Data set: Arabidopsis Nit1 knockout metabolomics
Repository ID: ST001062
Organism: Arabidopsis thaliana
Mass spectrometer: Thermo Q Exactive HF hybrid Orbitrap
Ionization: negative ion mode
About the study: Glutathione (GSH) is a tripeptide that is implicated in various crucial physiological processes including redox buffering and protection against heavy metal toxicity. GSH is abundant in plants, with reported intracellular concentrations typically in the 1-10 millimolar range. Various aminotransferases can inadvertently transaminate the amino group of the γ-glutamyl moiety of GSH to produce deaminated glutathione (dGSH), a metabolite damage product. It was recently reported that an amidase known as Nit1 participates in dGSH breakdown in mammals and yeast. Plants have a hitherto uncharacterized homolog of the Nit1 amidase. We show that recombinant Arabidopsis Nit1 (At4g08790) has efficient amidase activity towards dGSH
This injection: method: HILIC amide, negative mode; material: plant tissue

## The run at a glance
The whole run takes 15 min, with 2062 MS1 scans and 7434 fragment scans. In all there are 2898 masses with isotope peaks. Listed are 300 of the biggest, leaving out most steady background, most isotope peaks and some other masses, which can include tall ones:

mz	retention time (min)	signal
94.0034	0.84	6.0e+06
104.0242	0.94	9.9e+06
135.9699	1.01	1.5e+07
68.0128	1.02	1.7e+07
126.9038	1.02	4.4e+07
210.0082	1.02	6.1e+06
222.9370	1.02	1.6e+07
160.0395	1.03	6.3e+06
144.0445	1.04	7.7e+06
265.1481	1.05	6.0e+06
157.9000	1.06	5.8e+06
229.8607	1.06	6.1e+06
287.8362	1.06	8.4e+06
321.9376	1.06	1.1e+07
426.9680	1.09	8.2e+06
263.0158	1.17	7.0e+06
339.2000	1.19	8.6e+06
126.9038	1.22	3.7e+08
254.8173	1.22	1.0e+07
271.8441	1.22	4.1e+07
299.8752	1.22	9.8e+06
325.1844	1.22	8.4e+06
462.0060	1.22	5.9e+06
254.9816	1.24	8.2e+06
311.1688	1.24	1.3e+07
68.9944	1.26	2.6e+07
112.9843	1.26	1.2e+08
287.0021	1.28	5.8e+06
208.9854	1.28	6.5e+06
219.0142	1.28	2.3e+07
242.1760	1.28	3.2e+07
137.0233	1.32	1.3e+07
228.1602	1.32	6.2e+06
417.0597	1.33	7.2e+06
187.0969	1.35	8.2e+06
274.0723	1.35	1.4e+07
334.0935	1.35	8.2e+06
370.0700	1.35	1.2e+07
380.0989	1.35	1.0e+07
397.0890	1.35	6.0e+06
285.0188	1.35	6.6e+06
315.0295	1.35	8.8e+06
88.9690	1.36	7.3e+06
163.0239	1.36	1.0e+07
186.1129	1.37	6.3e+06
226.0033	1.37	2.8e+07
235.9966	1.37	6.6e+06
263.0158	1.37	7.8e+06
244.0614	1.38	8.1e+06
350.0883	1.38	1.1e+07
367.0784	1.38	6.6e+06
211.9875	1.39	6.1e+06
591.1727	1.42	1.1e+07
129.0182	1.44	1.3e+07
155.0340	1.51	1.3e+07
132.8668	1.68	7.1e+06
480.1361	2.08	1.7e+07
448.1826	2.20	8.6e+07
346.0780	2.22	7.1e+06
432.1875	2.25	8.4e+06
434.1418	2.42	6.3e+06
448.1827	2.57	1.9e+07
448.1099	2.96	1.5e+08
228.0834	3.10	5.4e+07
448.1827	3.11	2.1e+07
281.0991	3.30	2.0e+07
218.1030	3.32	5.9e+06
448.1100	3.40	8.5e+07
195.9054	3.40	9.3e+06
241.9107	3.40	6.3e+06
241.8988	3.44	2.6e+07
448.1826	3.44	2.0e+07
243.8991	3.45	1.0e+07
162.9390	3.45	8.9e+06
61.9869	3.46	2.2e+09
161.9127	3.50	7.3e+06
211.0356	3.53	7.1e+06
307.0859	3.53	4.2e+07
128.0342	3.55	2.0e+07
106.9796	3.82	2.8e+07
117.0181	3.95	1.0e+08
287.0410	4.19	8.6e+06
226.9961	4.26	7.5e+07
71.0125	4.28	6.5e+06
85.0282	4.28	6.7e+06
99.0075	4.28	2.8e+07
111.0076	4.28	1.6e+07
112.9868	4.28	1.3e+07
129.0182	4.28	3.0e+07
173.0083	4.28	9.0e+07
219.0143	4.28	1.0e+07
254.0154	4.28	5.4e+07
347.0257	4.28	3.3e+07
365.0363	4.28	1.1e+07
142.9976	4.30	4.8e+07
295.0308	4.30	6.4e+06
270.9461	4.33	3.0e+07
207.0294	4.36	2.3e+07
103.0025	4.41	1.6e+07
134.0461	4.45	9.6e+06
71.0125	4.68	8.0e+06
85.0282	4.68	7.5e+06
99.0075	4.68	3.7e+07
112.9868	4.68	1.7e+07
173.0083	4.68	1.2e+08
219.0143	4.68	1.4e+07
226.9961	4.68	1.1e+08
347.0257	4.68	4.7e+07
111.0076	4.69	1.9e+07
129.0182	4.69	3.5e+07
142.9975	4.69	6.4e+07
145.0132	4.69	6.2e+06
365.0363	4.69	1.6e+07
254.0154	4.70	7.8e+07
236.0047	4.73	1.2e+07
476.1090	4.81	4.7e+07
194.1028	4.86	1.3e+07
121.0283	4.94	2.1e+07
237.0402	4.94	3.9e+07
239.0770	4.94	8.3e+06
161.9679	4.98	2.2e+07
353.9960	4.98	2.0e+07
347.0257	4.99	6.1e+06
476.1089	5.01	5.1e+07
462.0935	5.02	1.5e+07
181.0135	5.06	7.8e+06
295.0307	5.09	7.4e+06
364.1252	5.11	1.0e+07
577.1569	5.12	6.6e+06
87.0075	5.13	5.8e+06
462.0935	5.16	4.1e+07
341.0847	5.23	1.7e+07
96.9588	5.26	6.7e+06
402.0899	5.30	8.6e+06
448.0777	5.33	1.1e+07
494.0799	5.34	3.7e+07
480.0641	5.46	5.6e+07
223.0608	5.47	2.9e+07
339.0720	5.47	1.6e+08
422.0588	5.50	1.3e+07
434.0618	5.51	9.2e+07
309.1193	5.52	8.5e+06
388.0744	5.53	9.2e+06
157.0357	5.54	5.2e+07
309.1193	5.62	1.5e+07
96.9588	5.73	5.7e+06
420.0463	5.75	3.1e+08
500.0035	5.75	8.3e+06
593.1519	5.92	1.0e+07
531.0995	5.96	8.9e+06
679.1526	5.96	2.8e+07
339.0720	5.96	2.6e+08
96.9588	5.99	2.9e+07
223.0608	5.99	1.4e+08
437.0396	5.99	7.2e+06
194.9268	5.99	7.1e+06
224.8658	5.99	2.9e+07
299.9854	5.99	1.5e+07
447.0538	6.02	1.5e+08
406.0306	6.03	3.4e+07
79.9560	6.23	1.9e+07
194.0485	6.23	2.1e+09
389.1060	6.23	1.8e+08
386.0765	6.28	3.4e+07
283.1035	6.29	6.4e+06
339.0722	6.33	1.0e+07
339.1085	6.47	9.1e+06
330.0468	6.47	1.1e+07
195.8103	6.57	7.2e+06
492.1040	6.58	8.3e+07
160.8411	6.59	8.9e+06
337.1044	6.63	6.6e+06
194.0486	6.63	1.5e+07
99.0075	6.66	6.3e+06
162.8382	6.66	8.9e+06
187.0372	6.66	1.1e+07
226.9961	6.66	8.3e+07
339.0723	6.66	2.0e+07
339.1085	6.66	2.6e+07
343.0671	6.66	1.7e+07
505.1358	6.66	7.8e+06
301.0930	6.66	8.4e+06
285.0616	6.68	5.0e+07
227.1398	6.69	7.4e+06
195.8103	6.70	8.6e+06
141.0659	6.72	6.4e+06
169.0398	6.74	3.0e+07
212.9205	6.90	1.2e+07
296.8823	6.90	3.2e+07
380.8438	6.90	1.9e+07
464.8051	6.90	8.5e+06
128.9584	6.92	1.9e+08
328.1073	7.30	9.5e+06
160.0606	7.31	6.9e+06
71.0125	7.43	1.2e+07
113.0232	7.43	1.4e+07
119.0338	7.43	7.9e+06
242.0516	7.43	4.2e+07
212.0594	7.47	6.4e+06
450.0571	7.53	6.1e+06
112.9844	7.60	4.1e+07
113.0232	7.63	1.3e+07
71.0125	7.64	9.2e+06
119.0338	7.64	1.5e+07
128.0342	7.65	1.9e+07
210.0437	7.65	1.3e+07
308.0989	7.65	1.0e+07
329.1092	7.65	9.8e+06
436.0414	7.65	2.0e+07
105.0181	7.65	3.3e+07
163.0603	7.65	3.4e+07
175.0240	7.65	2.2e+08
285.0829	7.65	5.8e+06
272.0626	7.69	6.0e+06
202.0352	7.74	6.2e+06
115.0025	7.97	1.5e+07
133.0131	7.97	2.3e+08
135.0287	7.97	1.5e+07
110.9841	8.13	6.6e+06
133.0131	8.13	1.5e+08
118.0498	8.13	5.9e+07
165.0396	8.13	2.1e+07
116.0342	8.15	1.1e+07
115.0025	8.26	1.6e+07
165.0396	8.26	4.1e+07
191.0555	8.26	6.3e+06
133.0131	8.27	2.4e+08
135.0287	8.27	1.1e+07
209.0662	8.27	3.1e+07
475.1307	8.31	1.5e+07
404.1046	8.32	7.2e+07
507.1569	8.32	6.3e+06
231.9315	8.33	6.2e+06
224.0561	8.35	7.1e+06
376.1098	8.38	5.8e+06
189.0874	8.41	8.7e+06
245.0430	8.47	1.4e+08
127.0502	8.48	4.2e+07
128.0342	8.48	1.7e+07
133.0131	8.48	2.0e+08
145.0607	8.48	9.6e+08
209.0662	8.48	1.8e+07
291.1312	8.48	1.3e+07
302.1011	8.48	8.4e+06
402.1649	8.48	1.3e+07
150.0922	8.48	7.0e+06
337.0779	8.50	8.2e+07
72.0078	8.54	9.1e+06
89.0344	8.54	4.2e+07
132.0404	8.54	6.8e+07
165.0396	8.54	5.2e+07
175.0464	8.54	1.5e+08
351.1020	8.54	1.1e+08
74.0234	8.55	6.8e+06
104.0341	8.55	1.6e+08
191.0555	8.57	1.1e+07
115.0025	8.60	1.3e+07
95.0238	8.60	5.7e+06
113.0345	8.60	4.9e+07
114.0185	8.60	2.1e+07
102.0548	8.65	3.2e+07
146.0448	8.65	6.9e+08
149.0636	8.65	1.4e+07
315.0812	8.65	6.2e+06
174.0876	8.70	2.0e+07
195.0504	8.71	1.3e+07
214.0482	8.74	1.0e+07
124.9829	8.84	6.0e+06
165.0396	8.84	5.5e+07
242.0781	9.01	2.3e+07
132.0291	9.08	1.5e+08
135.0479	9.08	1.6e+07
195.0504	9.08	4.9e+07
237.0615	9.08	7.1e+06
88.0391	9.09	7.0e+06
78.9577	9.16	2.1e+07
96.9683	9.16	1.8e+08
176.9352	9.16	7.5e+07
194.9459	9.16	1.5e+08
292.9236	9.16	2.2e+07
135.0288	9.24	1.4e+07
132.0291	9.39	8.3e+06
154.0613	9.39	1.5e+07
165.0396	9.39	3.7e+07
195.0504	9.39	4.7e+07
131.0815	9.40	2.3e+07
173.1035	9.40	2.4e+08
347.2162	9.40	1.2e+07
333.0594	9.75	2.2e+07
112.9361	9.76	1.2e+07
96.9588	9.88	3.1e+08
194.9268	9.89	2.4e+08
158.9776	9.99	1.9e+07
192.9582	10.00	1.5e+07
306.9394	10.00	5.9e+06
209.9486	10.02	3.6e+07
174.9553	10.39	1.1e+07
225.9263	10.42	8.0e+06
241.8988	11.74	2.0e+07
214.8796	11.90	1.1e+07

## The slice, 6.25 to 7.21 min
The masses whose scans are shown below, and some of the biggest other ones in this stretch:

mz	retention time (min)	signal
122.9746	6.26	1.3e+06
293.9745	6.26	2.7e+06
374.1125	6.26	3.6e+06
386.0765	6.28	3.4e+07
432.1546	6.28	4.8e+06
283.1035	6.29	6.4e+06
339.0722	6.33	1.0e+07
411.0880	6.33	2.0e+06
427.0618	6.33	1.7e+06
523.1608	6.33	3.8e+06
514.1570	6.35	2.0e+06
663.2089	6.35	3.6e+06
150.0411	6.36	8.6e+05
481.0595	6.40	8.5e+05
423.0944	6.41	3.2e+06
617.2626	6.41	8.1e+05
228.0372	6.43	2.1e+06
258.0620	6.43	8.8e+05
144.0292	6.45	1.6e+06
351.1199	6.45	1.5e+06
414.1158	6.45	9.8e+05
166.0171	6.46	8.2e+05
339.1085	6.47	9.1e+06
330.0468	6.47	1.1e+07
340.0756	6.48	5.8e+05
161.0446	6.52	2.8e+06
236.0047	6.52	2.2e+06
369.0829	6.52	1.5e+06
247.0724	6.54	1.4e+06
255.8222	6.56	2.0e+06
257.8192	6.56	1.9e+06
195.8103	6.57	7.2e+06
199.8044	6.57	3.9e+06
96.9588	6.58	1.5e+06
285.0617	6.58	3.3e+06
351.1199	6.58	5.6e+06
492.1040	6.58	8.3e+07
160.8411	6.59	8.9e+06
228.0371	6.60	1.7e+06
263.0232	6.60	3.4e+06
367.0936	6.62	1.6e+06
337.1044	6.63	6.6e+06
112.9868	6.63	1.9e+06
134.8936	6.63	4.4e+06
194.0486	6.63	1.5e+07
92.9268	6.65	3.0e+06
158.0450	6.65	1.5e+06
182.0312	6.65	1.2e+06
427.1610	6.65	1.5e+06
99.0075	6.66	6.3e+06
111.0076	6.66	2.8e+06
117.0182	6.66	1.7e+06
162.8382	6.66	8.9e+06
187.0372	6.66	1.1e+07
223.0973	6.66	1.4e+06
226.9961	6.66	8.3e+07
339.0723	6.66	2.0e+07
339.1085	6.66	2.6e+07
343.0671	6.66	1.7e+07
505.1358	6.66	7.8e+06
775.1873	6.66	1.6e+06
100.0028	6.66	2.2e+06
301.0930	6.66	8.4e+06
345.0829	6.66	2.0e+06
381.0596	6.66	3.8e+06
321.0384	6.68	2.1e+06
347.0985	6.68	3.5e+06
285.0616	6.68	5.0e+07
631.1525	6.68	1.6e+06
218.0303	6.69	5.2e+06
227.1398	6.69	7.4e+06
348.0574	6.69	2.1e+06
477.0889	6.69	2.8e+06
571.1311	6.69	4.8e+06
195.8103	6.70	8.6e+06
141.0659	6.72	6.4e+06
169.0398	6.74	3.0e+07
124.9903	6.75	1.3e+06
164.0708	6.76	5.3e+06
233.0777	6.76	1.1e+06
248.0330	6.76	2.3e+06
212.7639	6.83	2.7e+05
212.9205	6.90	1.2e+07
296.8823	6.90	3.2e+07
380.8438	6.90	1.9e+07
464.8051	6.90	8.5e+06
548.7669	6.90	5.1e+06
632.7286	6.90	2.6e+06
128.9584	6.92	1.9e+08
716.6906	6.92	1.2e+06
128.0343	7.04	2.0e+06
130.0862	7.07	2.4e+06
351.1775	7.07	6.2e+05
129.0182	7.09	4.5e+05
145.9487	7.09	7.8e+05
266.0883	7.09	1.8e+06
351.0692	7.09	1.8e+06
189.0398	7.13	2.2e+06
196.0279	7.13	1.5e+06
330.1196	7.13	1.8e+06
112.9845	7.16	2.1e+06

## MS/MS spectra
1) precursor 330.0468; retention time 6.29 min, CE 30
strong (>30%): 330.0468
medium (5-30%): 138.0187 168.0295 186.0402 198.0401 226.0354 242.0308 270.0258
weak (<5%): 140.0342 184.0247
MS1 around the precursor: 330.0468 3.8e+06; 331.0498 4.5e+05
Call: By mass alone: 140.0342 C6H6NO3-.

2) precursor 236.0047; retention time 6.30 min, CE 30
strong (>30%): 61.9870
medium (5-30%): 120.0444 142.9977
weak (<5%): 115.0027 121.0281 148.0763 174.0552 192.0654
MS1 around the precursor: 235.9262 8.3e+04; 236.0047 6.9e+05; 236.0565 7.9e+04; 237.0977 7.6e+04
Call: Ranked ion formulas (unconfirmed): C7H10NO4S2-, score 0.57; C6H6NO9-, score 0.43. Assuming C7H10NO4S2-: fragments: 142.9977 C6H7S2-, 120.0444 C7H6NO-.

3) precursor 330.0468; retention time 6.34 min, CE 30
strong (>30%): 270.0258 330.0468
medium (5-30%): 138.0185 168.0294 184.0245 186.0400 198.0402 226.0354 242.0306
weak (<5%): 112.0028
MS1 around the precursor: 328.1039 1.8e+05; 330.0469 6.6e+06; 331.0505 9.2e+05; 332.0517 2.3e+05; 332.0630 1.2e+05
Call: By mass alone: 112.0028 C4H2NO3-.

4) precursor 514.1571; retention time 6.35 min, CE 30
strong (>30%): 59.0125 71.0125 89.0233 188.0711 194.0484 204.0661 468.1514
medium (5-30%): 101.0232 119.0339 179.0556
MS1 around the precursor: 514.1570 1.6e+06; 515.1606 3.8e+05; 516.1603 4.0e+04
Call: The ion is C22H28NO13-. Estimated probability 0.94.
Assigned peaks:
59.0125 C2H3O2-
71.0125 C3H3O2-
89.0233 C3H5O3-
101.0232 C4H5O3-
119.0339 C4H7O4-
179.0556 C6H11O6-
188.0711 C11H10NO2-
204.0661 C11H10NO3-

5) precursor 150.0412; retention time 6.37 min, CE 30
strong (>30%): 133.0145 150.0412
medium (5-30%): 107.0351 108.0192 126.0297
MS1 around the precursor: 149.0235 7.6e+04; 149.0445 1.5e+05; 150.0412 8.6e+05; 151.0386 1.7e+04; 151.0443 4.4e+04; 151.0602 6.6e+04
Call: The ion is C5H4N5O-. A better scan would help confirm this. Estimated probability 0.96.
Assigned peaks:
107.0351 C4H3N4- loss of HNCO
108.0192 C4H2N3O- loss of CH2N2
150.0412 C5H4N5O- (precursor)

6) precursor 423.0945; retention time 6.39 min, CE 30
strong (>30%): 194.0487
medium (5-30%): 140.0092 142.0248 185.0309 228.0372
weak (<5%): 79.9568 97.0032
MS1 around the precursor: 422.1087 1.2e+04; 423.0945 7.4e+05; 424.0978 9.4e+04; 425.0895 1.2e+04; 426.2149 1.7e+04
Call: No confident match or formula.

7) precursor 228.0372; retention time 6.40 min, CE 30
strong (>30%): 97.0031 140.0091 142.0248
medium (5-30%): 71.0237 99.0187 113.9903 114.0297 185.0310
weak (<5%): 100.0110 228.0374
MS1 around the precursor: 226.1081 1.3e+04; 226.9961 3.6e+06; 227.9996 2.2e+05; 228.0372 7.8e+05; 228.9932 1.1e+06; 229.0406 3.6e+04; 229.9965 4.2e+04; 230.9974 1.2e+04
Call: Best ion formula, uncertain: C6H6N5O5-. Estimated probability 0.71.
Assigned peaks:
71.0237 C2H3N2O- loss of C4H3N3O4
97.0031 C3HN2O2- loss of C3H5N3O3
99.0187 C3H3N2O2- loss of C3H3N3O3
114.0297 C3H4N3O2- loss of C3H2N2O3
140.0091 C4H2N3O3- loss of C2H4N2O2
142.0248 C4H4N3O3- loss of C2H2N2O2
185.0310 C5H5N4O4- loss of HNCO
228.0374 C6H6N5O5- (precursor)

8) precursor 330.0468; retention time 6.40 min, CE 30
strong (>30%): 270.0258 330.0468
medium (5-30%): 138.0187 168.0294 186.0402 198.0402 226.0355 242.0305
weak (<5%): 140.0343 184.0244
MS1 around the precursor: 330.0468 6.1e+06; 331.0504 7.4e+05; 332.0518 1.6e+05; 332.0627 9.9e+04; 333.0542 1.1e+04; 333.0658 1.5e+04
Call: By mass alone: 140.0343 C6H6NO3-.

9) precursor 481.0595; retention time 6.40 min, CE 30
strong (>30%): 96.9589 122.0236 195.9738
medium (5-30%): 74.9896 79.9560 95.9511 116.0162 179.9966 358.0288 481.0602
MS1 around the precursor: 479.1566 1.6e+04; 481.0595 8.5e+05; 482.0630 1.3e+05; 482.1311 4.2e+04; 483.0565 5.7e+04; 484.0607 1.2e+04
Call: Likely formula C16H22N2O11S2 ([M-H]-, ion C16H21N2O11S2-). Estimated probability 0.96. Class: Organooxygen compounds.
Assigned peaks:
74.9896 C2H3OS-
96.9589 HO4S-
116.0162 C4H6NOS-
122.0236 C6H4NO2-
179.9966 C4H6NO5S-
195.9738 C4H6NO4S2-
481.0602 C16H21N2O11S2- (precursor)
Ranked candidates for C16H22N2O11S2 [M-H]-:
O=C(OCCCC(=NOS(=O)(=O)O)SC1OC(CO)C(O)C(O)C1O)c1cccnc1 (in silico) 18%
O=C(OCCCC(=NOS(=O)(=O)O)SC1OC(CO)C(O)C(O)C1O)c1ccccn1 (in silico) 3%
none of these 79%

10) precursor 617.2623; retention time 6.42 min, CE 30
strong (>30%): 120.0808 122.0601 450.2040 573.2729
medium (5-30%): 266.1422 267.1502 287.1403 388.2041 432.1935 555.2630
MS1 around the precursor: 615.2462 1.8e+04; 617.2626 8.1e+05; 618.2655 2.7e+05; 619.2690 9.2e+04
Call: By mass alone: 120.0808 C8H10N-. Ranked ion formulas (unconfirmed): C38H37N2O6-, score 0.08.

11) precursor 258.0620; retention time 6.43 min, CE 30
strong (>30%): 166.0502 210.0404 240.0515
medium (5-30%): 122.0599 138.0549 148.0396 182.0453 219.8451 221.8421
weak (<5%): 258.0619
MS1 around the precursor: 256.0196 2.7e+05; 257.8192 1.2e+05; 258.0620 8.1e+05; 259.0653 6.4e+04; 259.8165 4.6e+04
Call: Best ion formula, uncertain: C10H12NO7-. Estimated probability 0.50.
Assigned peaks:
122.0599 C7H8NO- loss of C3H4O6
138.0549 C7H8NO2- loss of C3H4O5
148.0396 C8H6NO2- loss of C2H6O5
166.0502 C8H8NO3- loss of C2H4O4
182.0453 C8H8NO4- loss of C2H4O3
210.0404 C9H8NO5- loss of CH4O2
258.0619 C10H12NO7- (precursor)

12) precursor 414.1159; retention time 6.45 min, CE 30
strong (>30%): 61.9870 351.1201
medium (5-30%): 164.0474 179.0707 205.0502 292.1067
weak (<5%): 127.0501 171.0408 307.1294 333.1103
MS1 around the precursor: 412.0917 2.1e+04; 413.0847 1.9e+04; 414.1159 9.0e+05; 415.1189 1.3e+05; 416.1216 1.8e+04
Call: No confident match or formula.

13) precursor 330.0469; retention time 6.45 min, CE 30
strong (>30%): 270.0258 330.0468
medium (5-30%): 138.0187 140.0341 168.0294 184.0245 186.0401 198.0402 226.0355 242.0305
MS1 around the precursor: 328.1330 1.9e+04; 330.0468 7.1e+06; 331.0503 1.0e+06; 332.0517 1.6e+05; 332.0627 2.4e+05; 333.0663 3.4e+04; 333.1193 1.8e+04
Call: By mass alone: 140.0341 C6H6NO3-.

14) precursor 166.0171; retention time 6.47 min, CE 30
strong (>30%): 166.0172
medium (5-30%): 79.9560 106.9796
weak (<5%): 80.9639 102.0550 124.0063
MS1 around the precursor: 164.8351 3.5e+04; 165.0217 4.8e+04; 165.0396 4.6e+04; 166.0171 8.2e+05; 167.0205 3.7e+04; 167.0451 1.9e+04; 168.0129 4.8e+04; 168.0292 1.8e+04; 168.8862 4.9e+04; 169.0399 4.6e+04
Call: Likely N-Acetyltaurine, CC(=O)NCCS(=O)(=O)O (C4H9NO4S, [M-H]-). Estimated probability 0.75. Class: Organic sulfonic acids and derivatives.
Assigned peaks:
80.9639 HO3S- loss of C4H7NO
102.0550 C4H8NO2- loss of O2S
106.9796 C2H3O3S- loss of C2H5NO
124.0063 C2H6NO3S- taurine
166.0172 C4H8NO4S- (precursor)
Ranked candidates for C4H9NO4S [M-H]-:
N-Acetyltaurine, CC(=O)NCCS(=O)(=O)O 75%
none of these 25%

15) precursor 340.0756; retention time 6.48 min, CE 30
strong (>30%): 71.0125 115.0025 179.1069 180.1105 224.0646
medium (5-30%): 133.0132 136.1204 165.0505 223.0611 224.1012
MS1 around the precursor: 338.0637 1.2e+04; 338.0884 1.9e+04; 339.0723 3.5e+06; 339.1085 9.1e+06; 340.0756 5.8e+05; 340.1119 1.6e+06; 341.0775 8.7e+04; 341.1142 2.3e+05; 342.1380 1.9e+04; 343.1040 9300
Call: The ion is C15H15O9-. What was isolated is the M+1 isotope of that ion. The spectrum may be mixed.

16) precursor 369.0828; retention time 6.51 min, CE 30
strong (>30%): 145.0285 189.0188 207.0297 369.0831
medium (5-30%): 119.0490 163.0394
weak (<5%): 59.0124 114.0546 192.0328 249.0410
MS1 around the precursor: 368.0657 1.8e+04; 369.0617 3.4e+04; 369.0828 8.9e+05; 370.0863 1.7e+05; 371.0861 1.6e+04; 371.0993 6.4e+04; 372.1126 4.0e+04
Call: Neutral losses: C6H10O5 to 207.0297, C6H12O6 to 189.0188. Ranked ion formulas (unconfirmed): C17H13N4O6-, score 0.29. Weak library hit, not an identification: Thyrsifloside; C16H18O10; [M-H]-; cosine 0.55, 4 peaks. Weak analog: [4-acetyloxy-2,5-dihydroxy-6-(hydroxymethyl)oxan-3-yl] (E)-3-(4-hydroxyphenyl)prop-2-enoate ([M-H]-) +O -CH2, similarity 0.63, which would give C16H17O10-.

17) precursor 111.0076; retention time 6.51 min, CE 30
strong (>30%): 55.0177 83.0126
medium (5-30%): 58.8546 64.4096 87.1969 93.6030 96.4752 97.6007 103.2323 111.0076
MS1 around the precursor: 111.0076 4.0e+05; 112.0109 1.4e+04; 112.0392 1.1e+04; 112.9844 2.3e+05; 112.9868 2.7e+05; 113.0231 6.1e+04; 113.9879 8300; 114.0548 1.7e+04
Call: Likely formula C5H4O3 ([M-H]-, ion C5H3O3-). Estimated probability 0.87.
Assigned peaks:
55.0177 C3H3O- loss of C2O2
83.0126 C4H3O2- loss of CO
111.0076 C5H3O3- (precursor)
Ranked candidates for C5H4O3 [M-H]-:
3-hydroxy-2H-pyran-2-one, O=c1occcc1O 12%
3-Hydroxy-4H-pyran-4-one, O=c1ccocc1O 7%
4-hydroxyfuran-3-carbaldehyde, O=Cc1cocc1O 6%
5-hydroxyfuran-2-carbaldehyde, O=Cc1ccc(O)o1 4%
5-oxo-2H-furan-3-carbaldehyde, O=CC1=CC(=O)OC1 3%
none of these 68%

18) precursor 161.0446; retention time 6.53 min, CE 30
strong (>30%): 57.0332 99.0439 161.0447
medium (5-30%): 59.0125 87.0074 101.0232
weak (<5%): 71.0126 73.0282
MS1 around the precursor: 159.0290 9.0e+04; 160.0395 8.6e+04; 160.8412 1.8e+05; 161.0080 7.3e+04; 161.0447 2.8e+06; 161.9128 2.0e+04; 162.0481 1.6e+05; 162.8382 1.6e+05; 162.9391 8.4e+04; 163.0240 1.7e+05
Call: The ion is C6H9O5-. Estimated probability 1.00. Class: Fatty Acyls.
Assigned peaks:
57.0332 C3H5O- loss of C3H4O4
59.0125 C2H3O2- loss of C4H6O3
87.0074 C3H3O3- loss of C3H6O2
99.0439 C5H7O2- loss of CH2O3
101.0232 C4H5O3- loss of C2H4O2
161.0447 C6H9O5- (precursor)

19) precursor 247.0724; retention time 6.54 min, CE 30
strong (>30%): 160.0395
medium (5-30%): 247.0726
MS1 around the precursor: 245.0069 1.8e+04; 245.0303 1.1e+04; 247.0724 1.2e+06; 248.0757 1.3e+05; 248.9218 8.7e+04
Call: Likely formula C12H12N2O4 ([M-H]-, ion C12H11N2O4-). A better scan would help confirm this. Estimated probability 0.92.
Assigned peaks:
160.0395 C9H6NO2- loss of C3H5NO2
247.0726 C12H11N2O4- (precursor)

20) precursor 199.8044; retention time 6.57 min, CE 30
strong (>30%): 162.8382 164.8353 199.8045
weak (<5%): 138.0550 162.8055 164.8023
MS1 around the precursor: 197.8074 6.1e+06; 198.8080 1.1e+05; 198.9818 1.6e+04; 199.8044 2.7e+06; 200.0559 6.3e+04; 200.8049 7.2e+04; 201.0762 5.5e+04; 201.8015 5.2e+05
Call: Likely inorganic or metal-containing ion. A better scan would help confirm this. Estimated probability 0.78.

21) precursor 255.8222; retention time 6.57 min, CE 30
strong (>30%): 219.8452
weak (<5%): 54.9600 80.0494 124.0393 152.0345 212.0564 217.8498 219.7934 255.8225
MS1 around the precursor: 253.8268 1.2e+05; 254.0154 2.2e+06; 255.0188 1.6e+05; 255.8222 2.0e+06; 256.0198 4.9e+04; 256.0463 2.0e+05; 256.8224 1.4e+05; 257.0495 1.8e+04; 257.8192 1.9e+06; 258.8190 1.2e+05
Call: Likely inorganic or metal-containing ion. Estimated probability 0.80.

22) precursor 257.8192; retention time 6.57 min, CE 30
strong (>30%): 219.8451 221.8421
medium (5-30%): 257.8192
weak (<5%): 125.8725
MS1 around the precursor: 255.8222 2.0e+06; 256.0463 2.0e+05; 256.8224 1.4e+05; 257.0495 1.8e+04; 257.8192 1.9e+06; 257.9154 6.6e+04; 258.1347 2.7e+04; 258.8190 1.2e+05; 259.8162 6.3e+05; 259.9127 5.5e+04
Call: Likely inorganic or metal-containing ion. A better scan would help confirm this. Estimated probability 0.78.

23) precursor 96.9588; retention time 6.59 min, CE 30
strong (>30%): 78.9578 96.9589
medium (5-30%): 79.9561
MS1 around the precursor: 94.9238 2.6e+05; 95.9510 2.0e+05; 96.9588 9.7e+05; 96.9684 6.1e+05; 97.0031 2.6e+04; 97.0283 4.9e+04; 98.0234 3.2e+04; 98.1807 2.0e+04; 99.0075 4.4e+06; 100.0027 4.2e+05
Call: Likely inorganic or metal-containing ion. A better scan would help confirm this. Estimated probability 0.78.

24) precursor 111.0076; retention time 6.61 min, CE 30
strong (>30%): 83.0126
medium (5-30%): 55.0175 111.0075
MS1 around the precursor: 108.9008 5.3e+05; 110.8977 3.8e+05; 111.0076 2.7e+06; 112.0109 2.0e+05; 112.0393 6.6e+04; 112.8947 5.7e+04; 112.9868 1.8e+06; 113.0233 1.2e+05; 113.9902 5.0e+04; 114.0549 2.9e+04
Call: Likely formula C5H4O3 ([M-H]-, ion C5H3O3-). A better scan would help confirm this. Estimated probability 0.75.
Assigned peaks:
55.0175 C3H3O- loss of C2O2
83.0126 C4H3O2- loss of CO
111.0075 C5H3O3- (precursor)

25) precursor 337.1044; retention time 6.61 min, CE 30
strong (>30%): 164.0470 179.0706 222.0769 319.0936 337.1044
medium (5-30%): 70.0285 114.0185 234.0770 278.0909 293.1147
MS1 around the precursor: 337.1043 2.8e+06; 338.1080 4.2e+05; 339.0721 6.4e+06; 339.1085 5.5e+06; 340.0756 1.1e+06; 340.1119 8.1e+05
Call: By mass alone: 114.0185 C4H4NO3-, 70.0285 C3H4NO-.

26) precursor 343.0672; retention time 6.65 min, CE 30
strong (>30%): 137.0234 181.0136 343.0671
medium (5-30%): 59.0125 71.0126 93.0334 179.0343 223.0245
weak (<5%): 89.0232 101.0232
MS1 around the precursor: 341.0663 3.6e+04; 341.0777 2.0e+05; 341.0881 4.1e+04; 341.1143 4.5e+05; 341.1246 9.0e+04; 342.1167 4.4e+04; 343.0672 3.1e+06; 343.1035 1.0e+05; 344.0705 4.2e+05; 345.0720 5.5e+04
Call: The ion is C14H15O10-. Estimated probability 0.99.
Assigned peaks:
59.0125 C2H3O2-
71.0126 C3H3O2-
89.0232 C3H5O3-
93.0334 C6H5O-
101.0232 C4H5O3-
137.0234 C7H5O3-
179.0343 C9H7O4- loss of C5H8O6
181.0136 C8H5O5- loss of C6H10O5
223.0245 C10H7O6- loss of C4H8O4
343.0671 C14H15O10- (precursor)

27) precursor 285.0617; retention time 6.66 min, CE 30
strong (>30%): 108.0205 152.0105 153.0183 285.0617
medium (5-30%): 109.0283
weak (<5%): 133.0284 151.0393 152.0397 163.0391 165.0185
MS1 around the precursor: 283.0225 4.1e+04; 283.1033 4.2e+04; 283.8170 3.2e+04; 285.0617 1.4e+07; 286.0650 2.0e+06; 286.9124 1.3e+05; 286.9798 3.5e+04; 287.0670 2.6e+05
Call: The ion is C12H13O8-. Estimated probability 1.00. Class: Organooxygen compounds.
Assigned peaks:
109.0283 C6H5O2- loss of C6H8O6
151.0393 C8H7O3- loss of C4H6O5
153.0183 C7H5O4- loss of C5H8O4
285.0617 C12H13O8- (precursor)

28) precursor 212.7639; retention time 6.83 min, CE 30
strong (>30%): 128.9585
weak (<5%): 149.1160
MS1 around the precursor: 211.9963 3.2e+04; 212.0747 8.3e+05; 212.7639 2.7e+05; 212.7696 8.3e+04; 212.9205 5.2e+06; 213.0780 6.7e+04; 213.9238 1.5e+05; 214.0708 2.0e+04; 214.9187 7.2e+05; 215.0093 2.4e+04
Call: Likely inorganic or metal-containing ion. Estimated probability 0.80. The spectrum may be mixed.

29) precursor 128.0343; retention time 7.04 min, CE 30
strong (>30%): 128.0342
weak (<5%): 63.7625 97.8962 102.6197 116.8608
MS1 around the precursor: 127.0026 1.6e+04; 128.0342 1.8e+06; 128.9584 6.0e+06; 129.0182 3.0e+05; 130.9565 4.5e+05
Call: Best ion formula, uncertain: C5H6NO3-. A better scan would help confirm this.

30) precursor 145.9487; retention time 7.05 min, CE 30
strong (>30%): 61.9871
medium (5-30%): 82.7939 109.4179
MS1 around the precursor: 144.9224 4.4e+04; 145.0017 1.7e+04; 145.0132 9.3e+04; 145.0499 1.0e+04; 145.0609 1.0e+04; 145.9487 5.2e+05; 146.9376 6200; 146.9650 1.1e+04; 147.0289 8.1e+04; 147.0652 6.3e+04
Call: Likely inorganic or metal-containing ion. A better scan would help confirm this. Estimated probability 0.75.

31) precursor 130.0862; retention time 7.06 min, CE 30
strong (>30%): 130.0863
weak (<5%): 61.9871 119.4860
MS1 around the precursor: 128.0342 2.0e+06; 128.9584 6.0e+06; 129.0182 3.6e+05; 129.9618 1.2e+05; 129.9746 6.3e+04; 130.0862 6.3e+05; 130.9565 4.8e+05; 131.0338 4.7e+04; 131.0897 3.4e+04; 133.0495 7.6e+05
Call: The ion is C6H12NO2-. A better scan would help confirm this.

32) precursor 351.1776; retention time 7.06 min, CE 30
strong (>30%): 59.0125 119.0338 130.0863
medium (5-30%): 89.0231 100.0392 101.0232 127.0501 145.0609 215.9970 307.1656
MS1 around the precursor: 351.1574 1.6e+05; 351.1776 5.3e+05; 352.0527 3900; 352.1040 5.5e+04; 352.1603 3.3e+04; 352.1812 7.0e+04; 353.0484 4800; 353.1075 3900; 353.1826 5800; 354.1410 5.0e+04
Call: By mass alone: 89.0231 C3H5O3-, 59.0125 C2H3O2-. Ranked ion formulas (unconfirmed): C14H27N2O8-, score 0.36.

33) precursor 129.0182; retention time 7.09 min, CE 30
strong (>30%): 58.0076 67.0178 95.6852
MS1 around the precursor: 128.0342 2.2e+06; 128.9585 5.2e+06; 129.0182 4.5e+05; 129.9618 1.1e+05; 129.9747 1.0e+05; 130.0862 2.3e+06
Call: The ion is C5H5O4-. A better scan would help confirm this. The spectrum may be mixed.

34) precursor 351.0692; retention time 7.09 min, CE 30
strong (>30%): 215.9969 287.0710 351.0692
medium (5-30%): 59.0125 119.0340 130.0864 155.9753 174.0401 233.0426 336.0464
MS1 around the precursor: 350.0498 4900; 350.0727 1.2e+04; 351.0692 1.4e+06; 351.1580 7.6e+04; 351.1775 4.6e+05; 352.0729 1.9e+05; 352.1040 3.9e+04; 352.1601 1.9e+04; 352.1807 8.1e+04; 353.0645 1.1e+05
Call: By mass alone: 59.0125 C2H3O2-. Ranked ion formulas (unconfirmed): C12H19N2O6S2-, score 0.21.

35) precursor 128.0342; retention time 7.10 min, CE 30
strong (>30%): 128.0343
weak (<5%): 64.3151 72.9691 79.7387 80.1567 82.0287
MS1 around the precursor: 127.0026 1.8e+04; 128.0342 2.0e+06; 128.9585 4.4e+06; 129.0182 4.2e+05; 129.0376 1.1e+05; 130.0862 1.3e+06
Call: Best ion formula, uncertain: C5H6NO3-. A better scan would help confirm this.

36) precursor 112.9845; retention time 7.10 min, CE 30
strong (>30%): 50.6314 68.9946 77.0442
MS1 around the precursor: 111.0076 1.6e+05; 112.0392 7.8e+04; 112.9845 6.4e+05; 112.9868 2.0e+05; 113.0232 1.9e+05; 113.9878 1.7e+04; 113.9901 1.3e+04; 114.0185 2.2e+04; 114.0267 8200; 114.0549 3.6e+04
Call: The ion is C2F3O2-. A better scan would help confirm this. Much of the strong signal is not assigned to this ion.

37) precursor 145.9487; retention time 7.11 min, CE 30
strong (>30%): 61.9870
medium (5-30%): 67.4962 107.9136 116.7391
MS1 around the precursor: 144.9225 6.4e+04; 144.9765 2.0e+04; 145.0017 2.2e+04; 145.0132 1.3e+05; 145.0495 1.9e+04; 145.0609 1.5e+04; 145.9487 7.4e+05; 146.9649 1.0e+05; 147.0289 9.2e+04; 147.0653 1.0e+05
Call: Likely inorganic or metal-containing ion. A better scan would help confirm this. Estimated probability 0.71.

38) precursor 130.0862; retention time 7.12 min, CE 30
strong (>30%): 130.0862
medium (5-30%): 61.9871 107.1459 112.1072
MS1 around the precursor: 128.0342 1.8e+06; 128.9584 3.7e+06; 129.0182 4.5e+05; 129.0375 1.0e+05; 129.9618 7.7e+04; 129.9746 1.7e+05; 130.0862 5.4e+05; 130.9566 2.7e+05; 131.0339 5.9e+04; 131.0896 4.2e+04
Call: The ion is C6H12NO2-. A better scan would help confirm this.

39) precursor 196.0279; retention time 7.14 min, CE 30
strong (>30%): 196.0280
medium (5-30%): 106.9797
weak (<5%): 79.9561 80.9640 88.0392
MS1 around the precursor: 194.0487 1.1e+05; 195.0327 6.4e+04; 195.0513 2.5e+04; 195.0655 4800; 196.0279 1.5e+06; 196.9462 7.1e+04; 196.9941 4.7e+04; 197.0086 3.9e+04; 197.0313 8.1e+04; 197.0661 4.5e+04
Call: Likely formula C5H11NO5S ([M-H]-, ion C5H10NO5S-). Estimated probability 0.86.
Assigned peaks:
80.9640 HO3S- loss of C5H9NO2
88.0392 C3H6NO2- loss of C2H4O3S
106.9797 C2H3O3S- loss of C3H7NO2
196.0280 C5H10NO5S- (precursor)
Ranked candidates for C5H11NO5S [M-H]-:
CN(CCS(=O)(=O)O)CC(=O)O (in silico) 14%
Tauropine, CC(NCCS(=O)(=O)O)C(=O)O 13%
none of these 73%

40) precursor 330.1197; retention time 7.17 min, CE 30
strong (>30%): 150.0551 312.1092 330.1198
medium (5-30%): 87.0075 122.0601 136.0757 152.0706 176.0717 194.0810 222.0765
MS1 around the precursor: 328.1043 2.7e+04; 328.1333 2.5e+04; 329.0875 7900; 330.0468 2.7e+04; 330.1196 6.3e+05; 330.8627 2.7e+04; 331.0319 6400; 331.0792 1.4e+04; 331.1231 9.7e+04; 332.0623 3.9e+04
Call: Neutral losses: C6H12O6 to 150.0551. By mass alone: 87.0075 C3H3O3-.

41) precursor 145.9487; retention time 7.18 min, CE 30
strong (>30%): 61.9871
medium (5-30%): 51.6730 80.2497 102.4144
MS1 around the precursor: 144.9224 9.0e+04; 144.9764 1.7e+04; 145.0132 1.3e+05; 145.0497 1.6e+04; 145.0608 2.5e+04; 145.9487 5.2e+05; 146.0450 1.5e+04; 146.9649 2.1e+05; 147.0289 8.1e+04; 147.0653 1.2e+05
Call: Likely inorganic or metal-containing ion. A better scan would help confirm this. Estimated probability 0.69.

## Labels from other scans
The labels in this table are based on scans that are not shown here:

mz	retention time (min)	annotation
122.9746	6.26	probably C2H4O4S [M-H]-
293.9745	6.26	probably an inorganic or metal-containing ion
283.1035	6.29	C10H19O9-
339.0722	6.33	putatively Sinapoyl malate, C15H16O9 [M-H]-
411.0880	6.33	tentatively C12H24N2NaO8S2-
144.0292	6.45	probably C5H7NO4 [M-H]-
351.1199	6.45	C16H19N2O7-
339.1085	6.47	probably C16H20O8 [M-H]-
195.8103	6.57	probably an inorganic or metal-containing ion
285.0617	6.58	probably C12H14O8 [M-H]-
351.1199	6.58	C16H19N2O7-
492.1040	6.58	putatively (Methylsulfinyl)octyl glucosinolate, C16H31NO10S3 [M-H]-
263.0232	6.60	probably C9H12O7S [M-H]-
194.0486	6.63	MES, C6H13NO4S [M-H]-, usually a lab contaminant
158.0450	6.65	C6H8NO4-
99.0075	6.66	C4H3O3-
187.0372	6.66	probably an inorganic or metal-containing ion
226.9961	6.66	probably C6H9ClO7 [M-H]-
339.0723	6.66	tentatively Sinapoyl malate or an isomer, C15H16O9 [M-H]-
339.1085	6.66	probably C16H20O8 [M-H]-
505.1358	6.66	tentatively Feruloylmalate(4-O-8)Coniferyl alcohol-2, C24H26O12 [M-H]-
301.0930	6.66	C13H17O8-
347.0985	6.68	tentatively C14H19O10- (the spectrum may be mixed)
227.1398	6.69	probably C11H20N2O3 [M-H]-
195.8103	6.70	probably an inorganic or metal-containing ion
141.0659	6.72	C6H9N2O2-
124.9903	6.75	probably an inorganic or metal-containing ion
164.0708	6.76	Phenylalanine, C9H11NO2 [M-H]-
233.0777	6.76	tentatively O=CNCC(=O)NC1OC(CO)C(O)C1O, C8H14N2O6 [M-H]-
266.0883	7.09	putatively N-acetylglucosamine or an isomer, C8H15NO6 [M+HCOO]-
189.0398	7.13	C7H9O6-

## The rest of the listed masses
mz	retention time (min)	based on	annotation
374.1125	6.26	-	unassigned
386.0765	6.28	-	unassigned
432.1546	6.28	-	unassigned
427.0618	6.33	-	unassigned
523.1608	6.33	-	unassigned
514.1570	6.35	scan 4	C22H28NO13-
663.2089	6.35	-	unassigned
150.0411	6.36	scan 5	probably C5H4N5O-
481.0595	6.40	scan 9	probably C16H22N2O11S2 [M-H]-
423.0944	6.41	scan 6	unassigned
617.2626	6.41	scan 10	unassigned
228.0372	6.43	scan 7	tentatively C6H6N5O5-
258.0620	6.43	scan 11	tentatively C10H12NO7-
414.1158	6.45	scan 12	unassigned
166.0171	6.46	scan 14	likely N-Acetyltaurine, C4H9NO4S [M-H]-
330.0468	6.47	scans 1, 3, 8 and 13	unassigned
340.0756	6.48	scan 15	perhaps an isotope peak of C15H15O9-
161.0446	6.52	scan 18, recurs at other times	C6H9O5- (perhaps background, or a peak's tail)
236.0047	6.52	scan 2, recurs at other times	unassigned (perhaps background, or a peak's tail)
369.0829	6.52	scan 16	unassigned
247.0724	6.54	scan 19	probably C12H12N2O4 [M-H]-
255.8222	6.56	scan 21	probably an inorganic or metal-containing ion
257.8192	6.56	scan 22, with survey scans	probably an isotope peak of 255.8222
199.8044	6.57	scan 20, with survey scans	probably an isotope peak of 197.8074
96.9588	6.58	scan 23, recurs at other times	probably an inorganic or metal-containing ion (perhaps background, or a peak's tail)
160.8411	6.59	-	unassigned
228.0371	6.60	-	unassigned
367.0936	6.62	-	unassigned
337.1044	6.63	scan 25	unassigned
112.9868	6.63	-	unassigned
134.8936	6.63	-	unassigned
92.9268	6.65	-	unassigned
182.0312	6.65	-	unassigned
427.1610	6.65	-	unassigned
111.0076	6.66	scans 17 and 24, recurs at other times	probably C5H4O3 [M-H]- (perhaps background, or a peak's tail)
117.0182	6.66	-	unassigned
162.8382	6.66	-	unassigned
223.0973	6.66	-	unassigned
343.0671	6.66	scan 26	C14H15O10-
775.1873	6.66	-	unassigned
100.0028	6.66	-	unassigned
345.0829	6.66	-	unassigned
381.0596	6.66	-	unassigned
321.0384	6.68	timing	probably [M+Cl]- of the molecule that gives 285.0616 (C12H14O8)
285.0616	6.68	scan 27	C12H13O8-, which with 321.0384, 348.0574 and 571.1311 fits [M-H]- of C12H14O8
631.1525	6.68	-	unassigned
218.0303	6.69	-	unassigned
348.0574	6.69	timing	probably [M+NO3]- of the molecule that gives 285.0616 (C12H14O8)
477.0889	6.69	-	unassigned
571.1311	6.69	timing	probably [2M-H]- of the molecule that gives 285.0616 (C12H14O8)
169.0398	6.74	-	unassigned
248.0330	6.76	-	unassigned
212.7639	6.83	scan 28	probably an inorganic or metal-containing ion
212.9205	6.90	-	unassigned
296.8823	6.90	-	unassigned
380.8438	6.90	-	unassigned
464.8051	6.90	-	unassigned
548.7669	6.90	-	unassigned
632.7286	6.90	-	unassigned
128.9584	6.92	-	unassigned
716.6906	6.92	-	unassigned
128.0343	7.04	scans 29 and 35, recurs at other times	tentatively C5H6NO3- (perhaps background, or a peak's tail)
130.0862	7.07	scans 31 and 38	probably C6H12NO2-
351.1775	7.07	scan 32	unassigned
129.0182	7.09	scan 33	probably C5H5O4- (the spectrum may be mixed)
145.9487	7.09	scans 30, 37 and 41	probably an inorganic or metal-containing ion
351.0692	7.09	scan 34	unassigned
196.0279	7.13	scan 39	probably C5H11NO5S [M-H]-
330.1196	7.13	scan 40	unassigned
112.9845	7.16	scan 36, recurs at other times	probably C2F3O2- (the spectrum may be mixed) (perhaps background, or a peak's tail)

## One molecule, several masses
- At 6.68 min, 4 masses probably come from one molecule, C12H14O8: 285.0616 [M-H]-, 321.0384 [M+Cl]-, 348.0574 [M+NO3]- and 571.1311 [2M-H]-.